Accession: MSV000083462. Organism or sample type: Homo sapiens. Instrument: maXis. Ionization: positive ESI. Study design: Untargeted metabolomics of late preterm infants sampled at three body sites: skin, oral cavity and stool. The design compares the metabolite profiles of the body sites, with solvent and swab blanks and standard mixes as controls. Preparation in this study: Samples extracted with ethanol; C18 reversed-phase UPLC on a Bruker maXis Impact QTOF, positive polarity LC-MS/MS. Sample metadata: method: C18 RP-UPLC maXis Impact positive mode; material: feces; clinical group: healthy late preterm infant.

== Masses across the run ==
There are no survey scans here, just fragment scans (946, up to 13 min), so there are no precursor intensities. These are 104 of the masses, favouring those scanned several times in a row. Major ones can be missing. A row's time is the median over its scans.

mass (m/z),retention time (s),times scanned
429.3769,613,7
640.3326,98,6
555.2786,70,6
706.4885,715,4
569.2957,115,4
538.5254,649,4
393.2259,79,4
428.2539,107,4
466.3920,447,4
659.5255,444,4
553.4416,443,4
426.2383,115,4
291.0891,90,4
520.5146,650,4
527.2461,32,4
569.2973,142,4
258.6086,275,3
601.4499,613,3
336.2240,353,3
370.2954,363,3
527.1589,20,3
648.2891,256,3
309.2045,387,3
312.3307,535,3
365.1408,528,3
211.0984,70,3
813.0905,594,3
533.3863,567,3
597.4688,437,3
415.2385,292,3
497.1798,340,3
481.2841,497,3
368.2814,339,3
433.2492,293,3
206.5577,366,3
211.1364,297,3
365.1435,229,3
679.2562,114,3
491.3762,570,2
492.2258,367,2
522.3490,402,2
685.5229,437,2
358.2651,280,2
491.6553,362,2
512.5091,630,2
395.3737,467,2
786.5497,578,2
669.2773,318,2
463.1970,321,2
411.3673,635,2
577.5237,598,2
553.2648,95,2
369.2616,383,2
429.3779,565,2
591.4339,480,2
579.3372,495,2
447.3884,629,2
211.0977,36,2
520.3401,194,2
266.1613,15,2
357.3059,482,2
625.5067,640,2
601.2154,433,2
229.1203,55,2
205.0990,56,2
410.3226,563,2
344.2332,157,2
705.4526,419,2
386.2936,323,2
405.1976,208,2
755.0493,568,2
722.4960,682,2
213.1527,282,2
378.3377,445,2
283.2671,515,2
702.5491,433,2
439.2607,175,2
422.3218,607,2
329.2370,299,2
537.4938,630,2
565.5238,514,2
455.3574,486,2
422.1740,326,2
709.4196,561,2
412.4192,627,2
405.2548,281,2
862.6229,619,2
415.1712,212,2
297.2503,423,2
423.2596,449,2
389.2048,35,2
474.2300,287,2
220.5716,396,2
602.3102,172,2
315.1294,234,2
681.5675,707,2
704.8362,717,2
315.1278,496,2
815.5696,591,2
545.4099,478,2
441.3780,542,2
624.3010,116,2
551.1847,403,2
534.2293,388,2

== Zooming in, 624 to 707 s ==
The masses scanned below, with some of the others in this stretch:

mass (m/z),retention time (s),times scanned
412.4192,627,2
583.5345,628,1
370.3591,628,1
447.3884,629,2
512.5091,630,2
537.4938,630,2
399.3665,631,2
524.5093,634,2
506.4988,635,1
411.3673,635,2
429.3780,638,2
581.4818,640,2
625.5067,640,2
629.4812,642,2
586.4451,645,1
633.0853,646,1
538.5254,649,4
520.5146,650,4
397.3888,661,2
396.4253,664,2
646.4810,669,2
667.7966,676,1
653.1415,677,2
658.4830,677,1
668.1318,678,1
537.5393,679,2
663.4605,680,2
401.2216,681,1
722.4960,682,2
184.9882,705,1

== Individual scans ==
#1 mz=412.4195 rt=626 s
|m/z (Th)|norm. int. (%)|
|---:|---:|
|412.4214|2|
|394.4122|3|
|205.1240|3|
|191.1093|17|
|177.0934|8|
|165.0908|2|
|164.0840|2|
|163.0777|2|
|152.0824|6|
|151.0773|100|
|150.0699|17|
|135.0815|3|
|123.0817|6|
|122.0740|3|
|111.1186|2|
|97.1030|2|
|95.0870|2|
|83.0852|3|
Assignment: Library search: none. Formula candidates: C26H54NO2+ 0.58. The first would be C26H53NO2 as [M+H]+.

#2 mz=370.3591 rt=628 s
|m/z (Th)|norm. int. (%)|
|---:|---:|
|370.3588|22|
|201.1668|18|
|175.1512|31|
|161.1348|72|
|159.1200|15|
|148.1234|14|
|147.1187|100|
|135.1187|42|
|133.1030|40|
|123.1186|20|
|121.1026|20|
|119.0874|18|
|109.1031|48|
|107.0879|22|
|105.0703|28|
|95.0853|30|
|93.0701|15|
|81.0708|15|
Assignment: Best ion formula, uncertain: C27H45+. What was isolated is the M+1 isotope of that ion.

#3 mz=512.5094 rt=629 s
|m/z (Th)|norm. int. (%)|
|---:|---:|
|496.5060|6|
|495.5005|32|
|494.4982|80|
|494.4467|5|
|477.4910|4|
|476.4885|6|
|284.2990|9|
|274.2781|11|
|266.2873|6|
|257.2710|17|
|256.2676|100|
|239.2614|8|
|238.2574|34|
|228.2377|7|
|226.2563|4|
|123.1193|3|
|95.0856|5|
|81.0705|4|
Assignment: Ion formula C32H66NO3+; adduct and structure open. Some main peaks are unassigned, so the spectrum may be mixed.

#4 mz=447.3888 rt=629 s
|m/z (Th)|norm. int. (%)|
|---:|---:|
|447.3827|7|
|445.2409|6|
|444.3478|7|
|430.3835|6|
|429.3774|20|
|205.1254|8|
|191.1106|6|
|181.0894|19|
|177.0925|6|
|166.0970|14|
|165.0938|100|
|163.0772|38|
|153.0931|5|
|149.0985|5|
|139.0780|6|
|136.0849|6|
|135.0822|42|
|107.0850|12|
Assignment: Best ion formula, uncertain: C29H51O3+. Another ion of the same compound would help confirm this. Some main peaks are unassigned, so the spectrum may be mixed.

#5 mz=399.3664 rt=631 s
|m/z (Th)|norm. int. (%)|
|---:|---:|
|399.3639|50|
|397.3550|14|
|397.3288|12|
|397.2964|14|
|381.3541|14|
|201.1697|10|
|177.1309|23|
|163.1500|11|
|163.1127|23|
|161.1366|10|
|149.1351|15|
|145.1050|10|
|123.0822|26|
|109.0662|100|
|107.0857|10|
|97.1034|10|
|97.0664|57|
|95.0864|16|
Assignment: Likely formula C28H46O ([M+H]+, ion C28H47O+). A better scan would help confirm this.
Fragment ions: 95.0864 C7H11+ | 97.0664 C6H9O+ | 107.0857 C8H11+ | 109.0662 C7H9O+ | 123.0822 C8H11O+ | 163.1127 C11H15O+ | 163.1500 C12H19+ | 381.3541 C28H45+ | 399.3639 C28H47O+ precursor
Candidates for C28H46O [M+H]+, with the chance of each: campest-4-en-3-one, CC(C)C(C)CCC(C)C1CCC2C3CCC4=CC(=O)CCC4(C)C3CCC12C (0.19) | CCC(C)CCCC(C)C1CCC2C3CCC4=CC(=O)CCC4(C)C3CCC12C (0.08) | CC(C)CCCC(C)C1CCC2C3C(C)CC4=CC(=O)CCC4(C)C3CCC12C (0.03) | CC(C)CCCC(C)C1CCC2C3CC=C4CC(C)(O)C=CC4(C)C3CCC12C (0.03) | something else (0.67)

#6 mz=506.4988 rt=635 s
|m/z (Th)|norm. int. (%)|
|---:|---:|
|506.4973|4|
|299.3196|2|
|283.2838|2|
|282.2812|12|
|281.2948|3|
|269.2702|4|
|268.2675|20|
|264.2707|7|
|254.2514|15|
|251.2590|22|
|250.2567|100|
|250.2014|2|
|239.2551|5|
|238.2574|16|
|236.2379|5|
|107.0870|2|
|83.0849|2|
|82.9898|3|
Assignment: Best ion formula, uncertain: C33H64NO2+. A better scan would help confirm this. Some main peaks are unassigned, so the spectrum may be mixed.

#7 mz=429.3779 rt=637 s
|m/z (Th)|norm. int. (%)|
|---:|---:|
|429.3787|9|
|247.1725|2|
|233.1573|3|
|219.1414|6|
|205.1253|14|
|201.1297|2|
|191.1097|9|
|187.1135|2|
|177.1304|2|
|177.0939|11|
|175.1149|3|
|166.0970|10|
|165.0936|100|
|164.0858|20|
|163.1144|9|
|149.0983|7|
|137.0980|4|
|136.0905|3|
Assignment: Best ion formula, uncertain: C29H49O2+. A better scan would help confirm this. Some main peaks are unassigned, so the spectrum may be mixed.

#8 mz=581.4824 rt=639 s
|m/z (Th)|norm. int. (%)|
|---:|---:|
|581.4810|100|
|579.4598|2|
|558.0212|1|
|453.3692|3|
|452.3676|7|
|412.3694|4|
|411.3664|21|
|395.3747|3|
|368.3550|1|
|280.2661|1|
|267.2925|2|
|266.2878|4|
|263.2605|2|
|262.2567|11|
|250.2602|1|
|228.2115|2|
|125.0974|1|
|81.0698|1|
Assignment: Best ion formula, uncertain: C33H66NaO6+. Another ion of the same compound would help confirm this.

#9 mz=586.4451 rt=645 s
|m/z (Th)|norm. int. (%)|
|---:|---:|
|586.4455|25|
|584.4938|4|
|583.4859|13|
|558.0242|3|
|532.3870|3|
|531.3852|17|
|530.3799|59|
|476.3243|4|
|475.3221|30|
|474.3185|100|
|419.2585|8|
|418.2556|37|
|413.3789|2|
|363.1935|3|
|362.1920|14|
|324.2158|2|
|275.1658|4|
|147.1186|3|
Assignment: Likely formula C36H60NO3P ([M+H]+, ion C36H61NO3P+). Class: Benzene and substituted derivatives.
Fragment ions: 362.1920 C20H29NO3P+ | 418.2556 C24H37NO3P+ | 474.3185 C28H45NO3P+ | 530.3799 C32H53NO3P+ | 586.4455 C36H61NO3P+ precursor
Candidates for C36H60NO3P [M+H]+, with the chance of each: CCCCN(CCCC)P(=O)(Oc1ccc(C(C)(C)C)cc1C(C)(C)C)Oc1ccc(C(C)(C)C)cc1C(C)(C)C (in silico) (0.11) | CC(C)(C)c1cc(C(C)(C)C)c(OP(N)(=O)Oc2c(C(C)(C)C)cc(C(C)(C)C)cc2C(C)(C)C)c(C(C)(C)C)c1 (in silico) (0.03) | something else (0.86)

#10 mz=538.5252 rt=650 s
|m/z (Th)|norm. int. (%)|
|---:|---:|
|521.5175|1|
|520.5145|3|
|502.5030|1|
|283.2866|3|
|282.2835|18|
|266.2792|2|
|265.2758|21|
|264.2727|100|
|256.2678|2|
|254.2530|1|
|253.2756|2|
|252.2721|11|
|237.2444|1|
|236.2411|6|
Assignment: Ion formula C34H68NO3+; adduct and structure open. A better scan would help confirm this. Some main peaks are unassigned, so the spectrum may be mixed.

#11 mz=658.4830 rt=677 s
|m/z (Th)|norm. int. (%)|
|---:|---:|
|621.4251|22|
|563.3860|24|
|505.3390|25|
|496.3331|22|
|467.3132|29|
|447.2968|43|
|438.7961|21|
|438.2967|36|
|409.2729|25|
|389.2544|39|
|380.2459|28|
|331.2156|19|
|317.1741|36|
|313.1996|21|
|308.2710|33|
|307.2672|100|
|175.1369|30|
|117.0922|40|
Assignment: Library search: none. No confident formula.

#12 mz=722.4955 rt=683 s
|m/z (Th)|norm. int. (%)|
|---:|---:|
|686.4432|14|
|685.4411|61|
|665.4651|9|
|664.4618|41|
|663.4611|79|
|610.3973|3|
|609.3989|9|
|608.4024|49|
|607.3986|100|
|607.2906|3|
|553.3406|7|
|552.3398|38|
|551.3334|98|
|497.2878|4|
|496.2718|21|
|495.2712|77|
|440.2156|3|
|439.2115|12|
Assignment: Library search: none. Formula candidates: C37H73NO10P+ 0.26.

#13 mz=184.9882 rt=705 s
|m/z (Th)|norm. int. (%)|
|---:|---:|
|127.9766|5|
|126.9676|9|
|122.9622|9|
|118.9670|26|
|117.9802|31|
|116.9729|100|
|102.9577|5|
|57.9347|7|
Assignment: Reads as inorganic or metal-containing ion.

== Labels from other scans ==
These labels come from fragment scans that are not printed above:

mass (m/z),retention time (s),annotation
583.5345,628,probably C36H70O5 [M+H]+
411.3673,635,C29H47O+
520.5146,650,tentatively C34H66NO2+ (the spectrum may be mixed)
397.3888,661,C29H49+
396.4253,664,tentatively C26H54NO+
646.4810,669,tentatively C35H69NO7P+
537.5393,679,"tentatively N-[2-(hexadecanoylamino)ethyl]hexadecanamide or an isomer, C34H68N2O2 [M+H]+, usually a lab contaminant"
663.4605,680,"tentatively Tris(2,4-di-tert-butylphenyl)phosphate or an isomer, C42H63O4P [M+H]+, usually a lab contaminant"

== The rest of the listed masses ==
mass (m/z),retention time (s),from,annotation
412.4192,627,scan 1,no label
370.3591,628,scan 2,perhaps an isotope peak of C27H45+
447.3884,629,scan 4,tentatively C29H51O3+ (the spectrum may be mixed)
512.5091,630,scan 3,probably C32H66NO3+ (the spectrum may be mixed)
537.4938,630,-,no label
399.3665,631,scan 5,probably C28H46O [M+H]+
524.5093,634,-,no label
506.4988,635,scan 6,tentatively C33H64NO2+ (the spectrum may be mixed)
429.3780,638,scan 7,tentatively C29H49O2+ (the spectrum may be mixed)
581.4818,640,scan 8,tentatively C33H66NaO6+
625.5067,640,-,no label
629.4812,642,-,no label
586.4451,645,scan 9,probably C36H60NO3P [M+H]+
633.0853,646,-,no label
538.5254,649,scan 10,probably C34H68NO3+ (the spectrum may be mixed)
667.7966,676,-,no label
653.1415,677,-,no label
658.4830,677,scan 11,no label
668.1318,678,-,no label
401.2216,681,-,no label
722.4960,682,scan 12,no label
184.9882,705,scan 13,probably an inorganic or metal-containing ion